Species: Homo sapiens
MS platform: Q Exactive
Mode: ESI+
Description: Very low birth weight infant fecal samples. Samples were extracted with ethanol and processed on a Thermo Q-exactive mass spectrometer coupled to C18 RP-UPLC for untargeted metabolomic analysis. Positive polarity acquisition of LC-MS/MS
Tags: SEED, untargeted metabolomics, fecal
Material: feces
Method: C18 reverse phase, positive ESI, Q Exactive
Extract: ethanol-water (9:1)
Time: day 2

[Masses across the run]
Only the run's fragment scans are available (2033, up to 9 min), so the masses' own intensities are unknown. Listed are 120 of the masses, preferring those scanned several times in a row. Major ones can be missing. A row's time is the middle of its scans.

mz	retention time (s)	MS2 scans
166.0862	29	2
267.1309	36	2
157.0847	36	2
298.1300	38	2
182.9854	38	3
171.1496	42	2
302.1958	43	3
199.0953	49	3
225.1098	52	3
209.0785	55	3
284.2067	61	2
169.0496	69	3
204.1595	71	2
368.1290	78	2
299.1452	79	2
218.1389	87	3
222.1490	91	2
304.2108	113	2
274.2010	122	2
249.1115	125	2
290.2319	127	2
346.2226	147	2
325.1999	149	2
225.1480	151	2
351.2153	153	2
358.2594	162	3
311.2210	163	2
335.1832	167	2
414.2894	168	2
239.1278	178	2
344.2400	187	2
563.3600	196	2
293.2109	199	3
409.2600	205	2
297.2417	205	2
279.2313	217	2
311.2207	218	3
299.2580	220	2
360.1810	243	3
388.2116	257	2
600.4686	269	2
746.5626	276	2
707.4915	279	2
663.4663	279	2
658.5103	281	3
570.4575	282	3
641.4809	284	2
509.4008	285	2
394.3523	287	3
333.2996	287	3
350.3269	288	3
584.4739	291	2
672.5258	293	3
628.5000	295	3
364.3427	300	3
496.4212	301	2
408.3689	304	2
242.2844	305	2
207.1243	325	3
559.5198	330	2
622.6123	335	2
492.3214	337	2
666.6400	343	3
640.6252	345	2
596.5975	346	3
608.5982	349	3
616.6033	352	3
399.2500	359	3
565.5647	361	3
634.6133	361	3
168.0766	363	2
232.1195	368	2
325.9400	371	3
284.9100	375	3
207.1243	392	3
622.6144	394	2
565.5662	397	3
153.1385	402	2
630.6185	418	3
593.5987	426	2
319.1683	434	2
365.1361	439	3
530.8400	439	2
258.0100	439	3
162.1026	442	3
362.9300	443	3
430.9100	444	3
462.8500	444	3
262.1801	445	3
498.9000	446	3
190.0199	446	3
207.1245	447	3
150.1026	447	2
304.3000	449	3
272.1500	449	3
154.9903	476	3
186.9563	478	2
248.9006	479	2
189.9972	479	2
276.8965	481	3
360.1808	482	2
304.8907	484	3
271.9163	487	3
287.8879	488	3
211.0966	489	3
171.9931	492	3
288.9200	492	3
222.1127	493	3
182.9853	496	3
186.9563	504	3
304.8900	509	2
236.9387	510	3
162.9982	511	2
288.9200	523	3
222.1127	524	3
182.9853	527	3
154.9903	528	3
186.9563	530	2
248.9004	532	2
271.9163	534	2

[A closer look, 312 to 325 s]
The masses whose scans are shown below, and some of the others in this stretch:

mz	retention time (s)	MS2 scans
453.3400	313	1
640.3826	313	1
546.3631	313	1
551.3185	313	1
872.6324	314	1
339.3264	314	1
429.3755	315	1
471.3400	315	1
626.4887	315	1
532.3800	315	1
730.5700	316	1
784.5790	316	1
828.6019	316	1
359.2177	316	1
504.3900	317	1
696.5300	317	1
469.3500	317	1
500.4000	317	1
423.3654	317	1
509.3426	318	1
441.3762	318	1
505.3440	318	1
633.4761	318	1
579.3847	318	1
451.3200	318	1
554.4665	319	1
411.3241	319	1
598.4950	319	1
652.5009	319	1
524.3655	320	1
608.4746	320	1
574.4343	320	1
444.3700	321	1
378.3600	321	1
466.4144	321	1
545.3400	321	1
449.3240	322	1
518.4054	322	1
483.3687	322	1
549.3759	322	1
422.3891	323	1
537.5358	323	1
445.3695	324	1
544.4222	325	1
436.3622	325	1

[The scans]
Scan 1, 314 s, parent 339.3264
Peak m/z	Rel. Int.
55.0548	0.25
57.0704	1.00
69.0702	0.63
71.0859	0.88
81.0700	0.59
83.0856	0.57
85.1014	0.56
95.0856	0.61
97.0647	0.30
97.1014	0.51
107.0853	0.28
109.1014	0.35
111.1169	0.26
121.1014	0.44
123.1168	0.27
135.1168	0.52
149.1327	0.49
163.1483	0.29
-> Likely formula C22H44O3 ([M+H-H2O]+, ion C22H43O2+).
Fragment ions:
m/z 55.0548 C4H7+
m/z 57.0704 C4H9+
m/z 69.0702 C5H9+
m/z 71.0859 C5H11+
m/z 81.0700 C6H9+
m/z 83.0856 C6H11+
m/z 85.1014 C6H13+
m/z 95.0856 C7H11+
m/z 97.0647 C6H9O+
m/z 97.1014 C7H13+
m/z 107.0853 C8H11+
m/z 109.1014 C8H13+
m/z 111.1169 C8H15+
m/z 121.1014 C9H13+
m/z 123.1168 C9H15+
m/z 135.1168 C10H15+
m/z 149.1327 C11H17+
m/z 163.1483 C12H19+

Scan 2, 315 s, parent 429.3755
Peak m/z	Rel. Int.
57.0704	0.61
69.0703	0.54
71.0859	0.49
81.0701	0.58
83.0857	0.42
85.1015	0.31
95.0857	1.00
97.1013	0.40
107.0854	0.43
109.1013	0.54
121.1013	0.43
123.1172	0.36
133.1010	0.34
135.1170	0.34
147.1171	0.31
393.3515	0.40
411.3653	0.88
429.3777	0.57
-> Mass differences fit H2O to 411.3653. Fragments with one fitting formula: 147.1171 C11H15+, 135.1170 C10H15+, 133.1010 C10H13+, 123.1172 C9H15+, 121.1013 C9H13+, 109.1013 C8H13+, 107.0854 C8H11+, 97.1013 C7H13+, 95.0857 C7H11+, 85.1015 C6H13+, 83.0857 C6H11+, 81.0701 C6H9+, 71.0859 C5H11+, 69.0703 C5H9+, 57.0704 C4H9+. Formula candidates: C26H53O2S+ 0.11.

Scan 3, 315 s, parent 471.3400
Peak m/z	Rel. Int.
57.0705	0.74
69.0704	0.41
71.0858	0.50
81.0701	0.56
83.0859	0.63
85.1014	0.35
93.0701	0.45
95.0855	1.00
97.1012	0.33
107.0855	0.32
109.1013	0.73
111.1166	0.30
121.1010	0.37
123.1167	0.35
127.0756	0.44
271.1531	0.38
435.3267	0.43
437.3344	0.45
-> Fragments with one fitting formula: 123.1167 C9H15+, 121.1010 C9H13+, 111.1166 C8H15+, 109.1013 C8H13+, 107.0855 C8H11+, 97.1012 C7H13+, 95.0855 C7H11+, 93.0701 C7H9+, 85.1014 C6H13+, 83.0859 C6H11+, 81.0701 C6H9+, 71.0858 C5H11+, 69.0704 C5H9+, 57.0705 C4H9+.

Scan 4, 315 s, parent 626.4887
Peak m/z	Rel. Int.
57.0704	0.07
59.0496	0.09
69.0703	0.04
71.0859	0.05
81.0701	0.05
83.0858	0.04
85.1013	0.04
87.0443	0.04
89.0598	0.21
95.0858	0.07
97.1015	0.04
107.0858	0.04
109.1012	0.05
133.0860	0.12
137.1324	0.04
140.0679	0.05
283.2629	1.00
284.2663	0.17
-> [M+NH4]+ of C32H64O10; probably CCCCCCCCCCCCCCCC(=O)OCCOCCOCCOCCOCCOCCOCCOCCO or a near isomer. Likely class: Fatty Acyls.
Fragment ions:
m/z 57.0704 C4H9+
m/z 59.0496 C3H7O+
m/z 71.0859 C5H11+
m/z 81.0701 C6H9+
m/z 89.0598 C4H9O2+
m/z 95.0858 C7H11+
m/z 109.1012 C8H13+
m/z 133.0860 C6H13O3+
m/z 283.2629 C18H35O2+

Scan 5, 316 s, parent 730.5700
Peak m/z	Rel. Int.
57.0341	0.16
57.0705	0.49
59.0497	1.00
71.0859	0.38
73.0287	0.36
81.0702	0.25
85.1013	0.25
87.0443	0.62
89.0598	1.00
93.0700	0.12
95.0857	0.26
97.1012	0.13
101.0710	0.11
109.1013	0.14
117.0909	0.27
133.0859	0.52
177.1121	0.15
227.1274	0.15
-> Likely formula C37H76O12 ([M+NH4]+, ion C37H80NO12+). Likely class: Organooxygen compounds.
Fragment ions:
m/z 57.0341 C3H5O+
m/z 57.0705 C4H9+
m/z 59.0497 C3H7O+
m/z 71.0859 C5H11+
m/z 73.0287 C3H5O2+
m/z 81.0702 C6H9+
m/z 85.1013 C6H13+
m/z 87.0443 C4H7O2+
m/z 89.0598 C4H9O2+
m/z 93.0700 C7H9+
m/z 95.0857 C7H11+
m/z 97.1012 C7H13+
m/z 109.1013 C8H13+
m/z 117.0909 C6H13O2+
m/z 133.0859 C6H13O3+
m/z 177.1121 C8H17O4+
m/z 227.1274 C12H19O4+

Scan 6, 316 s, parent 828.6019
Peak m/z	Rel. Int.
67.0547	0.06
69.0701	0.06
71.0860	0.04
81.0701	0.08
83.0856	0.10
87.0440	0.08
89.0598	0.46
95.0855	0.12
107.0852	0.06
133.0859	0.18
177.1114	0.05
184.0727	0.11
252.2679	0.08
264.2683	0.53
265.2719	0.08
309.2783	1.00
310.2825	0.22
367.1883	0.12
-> Best ion formula, uncertain: C42H86NO14+.
Fragment ions:
m/z 67.0547 C5H7+
m/z 69.0701 C5H9+
m/z 81.0701 C6H9+
m/z 83.0856 C6H11+
m/z 87.0440 C4H7O2+
m/z 89.0598 C4H9O2+
m/z 95.0855 C7H11+
m/z 107.0852 C8H11+
m/z 133.0859 C6H13O3+
m/z 177.1114 C8H17O4+
m/z 252.2679 C17H34N+
m/z 264.2683 C18H34N+
m/z 309.2783 C20H37O2+
m/z 367.1883 C23H27O4+

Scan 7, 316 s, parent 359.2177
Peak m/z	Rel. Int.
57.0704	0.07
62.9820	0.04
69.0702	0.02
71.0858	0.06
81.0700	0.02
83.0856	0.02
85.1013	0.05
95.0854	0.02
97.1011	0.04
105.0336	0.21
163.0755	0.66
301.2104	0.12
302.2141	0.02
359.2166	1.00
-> Best ion formula, uncertain: C17H31N2O6+. Another ion of the same compound would help confirm this.
Fragment ions:
m/z 57.0704 C4H9+
m/z 71.0858 C5H11+
m/z 85.1013 C6H13+
m/z 97.1011 C7H13+
m/z 105.0336 C7H5O+
m/z 163.0755 C10H11O2+
m/z 301.2104 C15H29N2O4+
m/z 359.2166 C17H31N2O6+ (precursor)

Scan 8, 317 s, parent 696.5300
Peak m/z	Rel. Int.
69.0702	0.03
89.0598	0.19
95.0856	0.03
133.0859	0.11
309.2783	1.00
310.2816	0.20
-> [M+NH4]+ of C36H70O11; a weak lead is CCCCCCCCC=CCCCCCCCC(=O)OCCOCCOCCOCCOCCOCCOCCOCCOCCO or something close to it.
Fragment ions:
m/z 89.0598 C4H9O2+
m/z 133.0859 C6H13O3+
m/z 309.2783 C20H37O2+

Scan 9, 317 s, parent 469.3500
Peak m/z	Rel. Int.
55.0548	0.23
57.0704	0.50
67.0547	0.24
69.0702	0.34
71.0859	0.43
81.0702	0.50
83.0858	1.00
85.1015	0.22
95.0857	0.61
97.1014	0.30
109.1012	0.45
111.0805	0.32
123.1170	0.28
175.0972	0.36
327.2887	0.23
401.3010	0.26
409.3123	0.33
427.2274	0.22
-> Best ion formula, uncertain: C27H49O6+. This scan alone may not settle the call.
Fragment ions:
m/z 55.0548 C4H7+
m/z 57.0704 C4H9+
m/z 67.0547 C5H7+
m/z 69.0702 C5H9+
m/z 71.0859 C5H11+
m/z 81.0702 C6H9+
m/z 83.0858 C6H11+
m/z 85.1015 C6H13+
m/z 95.0857 C7H11+
m/z 97.1014 C7H13+
m/z 109.1012 C8H13+
m/z 111.0805 C7H11O+
m/z 123.1170 C9H15+
m/z 175.0972 C8H15O4+
m/z 327.2887 C20H39O3+

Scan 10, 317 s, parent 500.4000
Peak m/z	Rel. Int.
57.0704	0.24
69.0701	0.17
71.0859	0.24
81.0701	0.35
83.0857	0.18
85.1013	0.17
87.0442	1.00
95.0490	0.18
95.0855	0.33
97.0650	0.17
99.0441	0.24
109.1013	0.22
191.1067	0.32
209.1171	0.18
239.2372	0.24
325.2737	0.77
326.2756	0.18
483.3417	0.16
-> Fragments with one fitting formula: 109.1013 C8H13+, 95.0855 C7H11+, 87.0442 C4H7O2+, 85.1013 C6H13+, 83.0857 C6H11+, 81.0701 C6H9+, 71.0859 C5H11+, 69.0701 C5H9+, 57.0704 C4H9+.

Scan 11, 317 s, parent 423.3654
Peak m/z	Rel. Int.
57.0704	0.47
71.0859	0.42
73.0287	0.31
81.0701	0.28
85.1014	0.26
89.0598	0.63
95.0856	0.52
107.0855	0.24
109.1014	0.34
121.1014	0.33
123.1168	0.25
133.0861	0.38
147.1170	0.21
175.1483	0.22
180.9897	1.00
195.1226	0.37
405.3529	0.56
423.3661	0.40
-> Fragments with one fitting formula: 147.1170 C11H15+, 123.1168 C9H15+, 121.1014 C9H13+, 109.1014 C8H13+, 107.0855 C8H11+, 95.0856 C7H11+, 89.0598 C4H9O2+, 85.1014 C6H13+, 81.0701 C6H9+, 73.0287 C3H5O2+, 71.0859 C5H11+, 57.0704 C4H9+.

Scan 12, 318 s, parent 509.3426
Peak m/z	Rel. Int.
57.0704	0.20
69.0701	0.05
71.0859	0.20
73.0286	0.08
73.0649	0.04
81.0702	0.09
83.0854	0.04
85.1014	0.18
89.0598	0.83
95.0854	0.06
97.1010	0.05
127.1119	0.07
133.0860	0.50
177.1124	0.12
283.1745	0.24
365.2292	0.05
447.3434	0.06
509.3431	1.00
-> Best ion formula, uncertain: C27H50NaO7+.
Fragment ions:
m/z 57.0704 C4H9+
m/z 69.0701 C5H9+
m/z 71.0859 C5H11+
m/z 73.0286 C3H5O2+
m/z 73.0649 C4H9O+
m/z 81.0702 C6H9+
m/z 83.0854 C6H11+
m/z 85.1014 C6H13+
m/z 95.0854 C7H11+
m/z 97.1010 C7H13+
m/z 127.1119 C8H15O+
m/z 283.1745 C12H27O7+
m/z 365.2292 C19H34NaO5+
m/z 447.3434 C26H48NaO4+
m/z 509.3431 C27H50NaO7+ (precursor)

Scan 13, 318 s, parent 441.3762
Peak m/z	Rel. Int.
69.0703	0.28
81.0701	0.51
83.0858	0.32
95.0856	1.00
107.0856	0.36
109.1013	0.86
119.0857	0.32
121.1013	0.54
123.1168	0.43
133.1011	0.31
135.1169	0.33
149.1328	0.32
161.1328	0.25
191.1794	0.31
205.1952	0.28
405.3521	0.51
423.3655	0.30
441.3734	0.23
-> Mass differences fit H2O to 423.3655. Fragments with one fitting formula: 161.1328 C12H17+, 149.1328 C11H17+, 135.1169 C10H15+, 133.1011 C10H13+, 123.1168 C9H15+, 121.1013 C9H13+, 119.0857 C9H11+, 109.1013 C8H13+, 107.0856 C8H11+, 95.0856 C7H11+, 83.0858 C6H11+, 81.0701 C6H9+, 69.0703 C5H9+. Formula candidates: C27H53O2S+ 0.11.

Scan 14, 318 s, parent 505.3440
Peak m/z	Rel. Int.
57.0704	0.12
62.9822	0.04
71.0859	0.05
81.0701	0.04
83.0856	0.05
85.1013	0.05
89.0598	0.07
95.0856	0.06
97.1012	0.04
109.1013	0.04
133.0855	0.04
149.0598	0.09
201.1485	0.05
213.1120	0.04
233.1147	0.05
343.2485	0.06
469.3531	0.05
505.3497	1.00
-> Fragments with one fitting formula: 109.1013 C8H13+, 97.1012 C7H13+, 95.0856 C7H11+, 89.0598 C4H9O2+, 85.1013 C6H13+, 83.0856 C6H11+, 81.0701 C6H9+, 71.0859 C5H11+, 57.0704 C4H9+.

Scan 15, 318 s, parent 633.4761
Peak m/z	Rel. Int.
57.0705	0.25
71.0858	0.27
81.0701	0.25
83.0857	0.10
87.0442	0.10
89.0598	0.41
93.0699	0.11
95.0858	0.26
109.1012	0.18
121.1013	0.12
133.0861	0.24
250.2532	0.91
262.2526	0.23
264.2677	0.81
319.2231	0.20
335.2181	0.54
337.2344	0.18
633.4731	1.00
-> Fragments with one fitting formula: 121.1013 C9H13+, 109.1012 C8H13+, 95.0858 C7H11+, 93.0699 C7H9+, 89.0598 C4H9O2+, 87.0442 C4H7O2+, 83.0857 C6H11+, 81.0701 C6H9+, 71.0858 C5H11+, 57.0705 C4H9+.

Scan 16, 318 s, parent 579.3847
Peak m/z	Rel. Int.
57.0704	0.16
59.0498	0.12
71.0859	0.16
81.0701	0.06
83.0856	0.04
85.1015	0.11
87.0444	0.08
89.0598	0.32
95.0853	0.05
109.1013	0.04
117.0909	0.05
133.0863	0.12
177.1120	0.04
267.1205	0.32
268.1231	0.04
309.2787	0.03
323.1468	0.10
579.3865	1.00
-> Likely formula C31H56O8 ([M+Na]+, ion C31H56NaO8+).
Fragment ions:
m/z 57.0704 C4H9+
m/z 59.0498 C3H7O+
m/z 71.0859 C5H11+
m/z 81.0701 C6H9+
m/z 83.0856 C6H11+
m/z 85.1015 C6H13+
m/z 87.0444 C4H7O2+
m/z 95.0853 C7H11+
m/z 109.1013 C8H13+
m/z 117.0909 C6H13O2+
m/z 267.1205 C12H20NaO5+
m/z 309.2787 C20H37O2+
m/z 323.1468 C15H24NaO6+
m/z 579.3865 C31H56NaO8+ (precursor)

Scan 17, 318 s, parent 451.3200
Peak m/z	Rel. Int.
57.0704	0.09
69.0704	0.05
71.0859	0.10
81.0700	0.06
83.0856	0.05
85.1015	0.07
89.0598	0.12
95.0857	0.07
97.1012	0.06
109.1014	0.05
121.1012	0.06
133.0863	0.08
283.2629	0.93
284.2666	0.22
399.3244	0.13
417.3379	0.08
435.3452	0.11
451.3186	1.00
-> Formula candidates: C30H43O3+ 0.85. Under C30H43O3+: assigned ions: 283.2629 C18H35O2+, 121.1012 C9H13+, 109.1014 C8H13+, 97.1012 C7H13+, 95.0857 C7H11+, 85.1015 C6H13+, 83.0856 C6H11+, 81.0700 C6H9+, 71.0859 C5H11+, 69.0704 C5H9+, 57.0704 C4H9+.

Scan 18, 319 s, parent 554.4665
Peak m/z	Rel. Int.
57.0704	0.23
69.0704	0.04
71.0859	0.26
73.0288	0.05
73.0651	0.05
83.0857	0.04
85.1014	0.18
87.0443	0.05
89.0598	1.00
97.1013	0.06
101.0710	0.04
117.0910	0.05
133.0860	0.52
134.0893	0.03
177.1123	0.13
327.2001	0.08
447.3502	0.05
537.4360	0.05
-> [M+NH4]+ of C29H60O8; a weak lead is CCCCCCCCCCCCCCCOCCOCCOCCOCCOCCOCCOCCO or something close to it.
Fragment ions:
m/z 57.0704 C4H9+
m/z 69.0704 C5H9+
m/z 71.0859 C5H11+
m/z 73.0288 C3H5O2+
m/z 73.0651 C4H9O+
m/z 83.0857 C6H11+
m/z 85.1014 C6H13+
m/z 87.0443 C4H7O2+
m/z 97.1013 C7H13+
m/z 117.0910 C6H13O2+
m/z 327.2001 C14H31O8+
m/z 537.4360 C29H61O8+

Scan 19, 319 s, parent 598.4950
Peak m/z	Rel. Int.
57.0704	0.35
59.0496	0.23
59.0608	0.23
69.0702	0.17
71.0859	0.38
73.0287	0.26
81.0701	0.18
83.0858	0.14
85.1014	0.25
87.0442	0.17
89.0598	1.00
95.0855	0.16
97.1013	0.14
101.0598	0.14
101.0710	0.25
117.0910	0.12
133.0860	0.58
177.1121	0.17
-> Fragments with one fitting formula: 101.0710 C4H9N2O+, 97.1013 C7H13+, 95.0855 C7H11+, 89.0598 C4H9O2+, 87.0442 C4H7O2+, 85.1014 C6H13+, 83.0858 C6H11+, 81.0701 C6H9+, 73.0287 C3H5O2+, 71.0859 C5H11+, 69.0702 C5H9+, 59.0608 C2H7N2+, 59.0496 C3H7O+, 57.0704 C4H9+.

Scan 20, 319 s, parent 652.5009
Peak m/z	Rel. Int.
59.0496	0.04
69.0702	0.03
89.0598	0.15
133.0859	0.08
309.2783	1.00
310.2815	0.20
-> [M+NH4]+ of C34H66O10; a weak lead is CCCCCCCCC=CCCCCCCCC(=O)OCCOCCOCCOCCOCCOCCOCCOCCO or something close to it.
Fragment ions:
m/z 59.0496 C3H7O+
m/z 309.2783 C20H37O2+

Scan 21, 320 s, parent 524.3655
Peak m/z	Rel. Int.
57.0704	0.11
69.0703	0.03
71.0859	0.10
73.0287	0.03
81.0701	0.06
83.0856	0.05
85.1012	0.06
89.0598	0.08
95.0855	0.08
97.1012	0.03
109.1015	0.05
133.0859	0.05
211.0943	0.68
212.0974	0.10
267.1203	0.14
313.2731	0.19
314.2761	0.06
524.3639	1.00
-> Best ion formula, uncertain: C28H52NaO7+.

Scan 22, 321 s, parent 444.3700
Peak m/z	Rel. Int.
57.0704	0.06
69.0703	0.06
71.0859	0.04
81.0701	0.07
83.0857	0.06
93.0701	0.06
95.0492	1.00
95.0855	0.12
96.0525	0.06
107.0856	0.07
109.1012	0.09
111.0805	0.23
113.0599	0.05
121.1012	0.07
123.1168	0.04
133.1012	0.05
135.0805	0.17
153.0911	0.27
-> Best ion formula, uncertain: C25H50NO5+.
Fragment ions:
m/z 57.0704 C4H9+
m/z 69.0703 C5H9+
m/z 71.0859 C5H11+
m/z 81.0701 C6H9+
m/z 83.0857 C6H11+
m/z 93.0701 C7H9+
m/z 95.0492 C6H7O+
m/z 95.0855 C7H11+
m/z 107.0856 C8H11+
m/z 109.1012 C8H13+
m/z 111.0805 C7H11O+
m/z 113.0599 C6H9O2+
m/z 121.1012 C9H13+
m/z 123.1168 C9H15+
m/z 133.1012 C10H13+
m/z 135.0805 C9H11O+
m/z 153.0911 C9H13O2+

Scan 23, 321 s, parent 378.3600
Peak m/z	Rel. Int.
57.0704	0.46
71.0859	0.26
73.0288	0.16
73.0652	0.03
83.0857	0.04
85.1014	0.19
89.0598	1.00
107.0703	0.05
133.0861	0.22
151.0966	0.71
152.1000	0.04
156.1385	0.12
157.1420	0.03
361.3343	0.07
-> [M+NH4]+ of C21H44O4; a weak lead is 2-[2-(2-pentadecoxyethoxy)ethoxy]ethanol, CCCCCCCCCCCCCCCOCCOCCOCCO or something close to it. Likely class: Organooxygen compounds.
Fragment ions:
m/z 57.0704 C4H9+
m/z 71.0859 C5H11+
m/z 73.0288 C3H5O2+
m/z 85.1014 C6H13+
m/z 107.0703 C4H11O3+
m/z 151.0966 C6H15O4+
m/z 156.1385 C9H18NO+

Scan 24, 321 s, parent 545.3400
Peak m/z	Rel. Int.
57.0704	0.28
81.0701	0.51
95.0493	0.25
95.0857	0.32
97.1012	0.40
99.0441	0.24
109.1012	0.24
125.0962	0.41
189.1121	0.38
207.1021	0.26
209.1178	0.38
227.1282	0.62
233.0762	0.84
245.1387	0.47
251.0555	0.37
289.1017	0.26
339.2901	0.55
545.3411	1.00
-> Fragments with one fitting formula: 109.1012 C8H13+, 97.1012 C7H13+, 95.0857 C7H11+, 81.0701 C6H9+, 57.0704 C4H9+.

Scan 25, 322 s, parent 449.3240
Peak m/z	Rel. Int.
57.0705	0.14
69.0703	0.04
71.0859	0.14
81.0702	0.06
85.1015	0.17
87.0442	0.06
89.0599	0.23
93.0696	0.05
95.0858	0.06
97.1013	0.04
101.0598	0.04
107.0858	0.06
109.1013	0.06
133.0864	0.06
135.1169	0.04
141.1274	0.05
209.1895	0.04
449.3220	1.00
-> Best ion formula, uncertain: C25H46NaO5+.
Fragment ions:
m/z 57.0705 C4H9+
m/z 69.0703 C5H9+
m/z 71.0859 C5H11+
m/z 81.0702 C6H9+
m/z 85.1015 C6H13+
m/z 87.0442 C4H7O2+
m/z 93.0696 C7H9+
m/z 95.0858 C7H11+
m/z 97.1013 C7H13+
m/z 101.0598 C5H9O2+
m/z 107.0858 C8H11+
m/z 109.1013 C8H13+
m/z 135.1169 C10H15+
m/z 141.1274 C9H17O+
m/z 209.1895 C14H25O+
m/z 449.3220 C25H46NaO5+ (precursor)

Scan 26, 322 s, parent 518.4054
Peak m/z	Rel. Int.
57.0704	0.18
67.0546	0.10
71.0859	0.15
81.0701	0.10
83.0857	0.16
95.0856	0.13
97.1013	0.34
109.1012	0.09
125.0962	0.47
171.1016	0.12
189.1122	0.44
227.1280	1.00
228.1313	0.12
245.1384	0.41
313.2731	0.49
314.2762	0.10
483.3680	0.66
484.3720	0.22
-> Best ion formula, uncertain: C28H56NO7+.
Fragment ions:
m/z 57.0704 C4H9+
m/z 67.0546 C5H7+
m/z 71.0859 C5H11+
m/z 81.0701 C6H9+
m/z 83.0857 C6H11+
m/z 95.0856 C7H11+
m/z 97.1013 C7H13+
m/z 109.1012 C8H13+
m/z 125.0962 C8H13O+
m/z 171.1016 C9H15O3+
m/z 189.1122 C9H17O4+
m/z 227.1280 C12H19O4+
m/z 245.1384 C12H21O5+
m/z 313.2731 C19H37O3+
m/z 483.3680 C28H51O6+

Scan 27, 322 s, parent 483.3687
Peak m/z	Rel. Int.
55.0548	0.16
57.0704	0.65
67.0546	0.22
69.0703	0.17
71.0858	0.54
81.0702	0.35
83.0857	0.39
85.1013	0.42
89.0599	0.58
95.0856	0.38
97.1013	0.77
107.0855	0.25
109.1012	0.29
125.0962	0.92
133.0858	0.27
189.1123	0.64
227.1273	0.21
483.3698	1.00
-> Best ion formula, uncertain: C28H51O6+. Possibly formed in the source.
Fragment ions:
m/z 55.0548 C4H7+
m/z 57.0704 C4H9+
m/z 67.0546 C5H7+
m/z 69.0703 C5H9+
m/z 71.0858 C5H11+
m/z 81.0702 C6H9+
m/z 83.0857 C6H11+
m/z 85.1013 C6H13+
m/z 95.0856 C7H11+
m/z 97.1013 C7H13+
m/z 107.0855 C8H11+
m/z 109.1012 C8H13+
m/z 125.0962 C8H13O+
m/z 189.1123 C9H17O4+
m/z 227.1273 C12H19O4+
m/z 483.3698 C28H51O6+ (precursor)

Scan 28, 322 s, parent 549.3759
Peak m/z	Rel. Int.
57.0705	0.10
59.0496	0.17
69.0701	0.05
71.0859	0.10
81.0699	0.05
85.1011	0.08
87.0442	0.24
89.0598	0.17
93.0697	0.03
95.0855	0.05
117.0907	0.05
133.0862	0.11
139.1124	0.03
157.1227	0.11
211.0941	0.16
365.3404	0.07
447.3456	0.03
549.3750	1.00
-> Best ion formula, uncertain: C30H54NaO7+.
Fragment ions:
m/z 57.0705 C4H9+
m/z 59.0496 C3H7O+
m/z 69.0701 C5H9+
m/z 71.0859 C5H11+
m/z 81.0699 C6H9+
m/z 85.1011 C6H13+
m/z 87.0442 C4H7O2+
m/z 93.0697 C7H9+
m/z 95.0855 C7H11+
m/z 117.0907 C6H13O2+
m/z 139.1124 C9H15O+
m/z 157.1227 C9H17O2+
m/z 211.0941 C9H16NaO4+
m/z 549.3750 C30H54NaO7+ (precursor)

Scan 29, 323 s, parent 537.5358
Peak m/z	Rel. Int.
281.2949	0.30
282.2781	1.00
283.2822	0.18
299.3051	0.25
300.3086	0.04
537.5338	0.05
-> [M+H]+ of C34H68N2O2; a weak lead is N-[2-(hexadecanoylamino)ethyl]hexadecanamide, CCCCCCCCCCCCCCCC(=O)NCCNC(=O)CCCCCCCCCCCCCCC or something close to it. Likely class: Fatty Acyls.
Fragment ions:
m/z 281.2949 C18H37N2+
m/z 282.2781 C18H36NO+
m/z 299.3051 C18H39N2O+
m/z 537.5338 C34H69N2O2+ (precursor)

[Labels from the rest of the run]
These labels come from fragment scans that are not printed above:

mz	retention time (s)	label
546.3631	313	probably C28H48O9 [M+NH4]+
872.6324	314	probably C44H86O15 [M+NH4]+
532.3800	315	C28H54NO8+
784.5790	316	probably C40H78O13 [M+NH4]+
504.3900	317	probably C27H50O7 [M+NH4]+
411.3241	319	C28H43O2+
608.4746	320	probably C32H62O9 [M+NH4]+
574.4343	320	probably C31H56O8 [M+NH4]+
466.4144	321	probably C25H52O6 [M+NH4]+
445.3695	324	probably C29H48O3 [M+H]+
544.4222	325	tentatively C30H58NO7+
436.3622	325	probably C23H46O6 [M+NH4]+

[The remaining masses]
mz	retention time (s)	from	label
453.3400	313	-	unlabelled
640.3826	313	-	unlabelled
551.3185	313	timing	probably [M+Na]+ of the molecule that gives 546.3631 (C28H48O9)
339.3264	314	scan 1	probably C22H44O3 [M+H-H2O]+
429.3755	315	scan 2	unlabelled
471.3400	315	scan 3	unlabelled
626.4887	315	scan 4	likely CCCCCCCCCCCCCCCC(=O)OCCOCCOCCOCCOCCOCCOCCOCCO or an isomer, C32H64O10 [M+NH4]+, usually a lab contaminant
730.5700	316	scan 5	probably C37H76O12 [M+NH4]+
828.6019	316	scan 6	tentatively C42H86NO14+
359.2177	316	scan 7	tentatively C17H31N2O6+
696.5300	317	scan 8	tentatively CCCCCCCCC=CCCCCCCCC(=O)OCCOCCOCCOCCOCCOCCOCCOCCOCCO or an isomer, C36H70O11 [M+NH4]+, usually a lab contaminant
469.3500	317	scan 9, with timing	probably [M+H-H2O]+ of the molecule that gives 504.3900 (C27H50O7)
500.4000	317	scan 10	unlabelled
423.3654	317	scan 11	unlabelled
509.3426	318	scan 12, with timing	probably [M+Na]+ of the molecule that gives 504.3900 (C27H50O7)
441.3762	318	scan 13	unlabelled
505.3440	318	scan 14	unlabelled
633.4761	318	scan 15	unlabelled
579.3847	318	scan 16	probably C31H56O8 [M+Na]+
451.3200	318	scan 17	unlabelled
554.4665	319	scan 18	tentatively CCCCCCCCCCCCCCCOCCOCCOCCOCCOCCOCCOCCO or an isomer, C29H60O8 [M+NH4]+, usually a lab contaminant
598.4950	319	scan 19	unlabelled
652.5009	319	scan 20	tentatively CCCCCCCCC=CCCCCCCCC(=O)OCCOCCOCCOCCOCCOCCOCCOCCO or an isomer, C34H66O10 [M+NH4]+, usually a lab contaminant
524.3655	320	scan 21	perhaps an isotope peak of C28H52NaO7+
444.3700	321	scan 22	tentatively C25H50NO5+
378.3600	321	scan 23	tentatively 2-[2-(2-pentadecoxyethoxy)ethoxy]ethanol or an isomer, C21H44O4 [M+NH4]+, usually a lab contaminant
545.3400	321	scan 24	unlabelled
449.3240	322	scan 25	tentatively C25H46NaO5+
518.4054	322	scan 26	tentatively C28H56NO7+
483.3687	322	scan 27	tentatively C28H51O6+
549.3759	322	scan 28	tentatively C30H54NaO7+
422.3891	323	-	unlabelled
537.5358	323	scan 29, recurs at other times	tentatively N-[2-(hexadecanoylamino)ethyl]hexadecanamide or an isomer, C34H68N2O2 [M+H]+, usually a lab contaminant (perhaps background, or a peak's tail)

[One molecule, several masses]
- At 313 s, 2 masses probably come from one molecule, C28H48O9: 546.3631 [M+NH4]+ and 551.3185 [M+Na]+.
- At 317 s, 3 masses probably come from one molecule, C27H50O7: 504.3900 [M+NH4]+, 509.3426 [M+Na]+ and 469.3500 [M+H-H2O]+.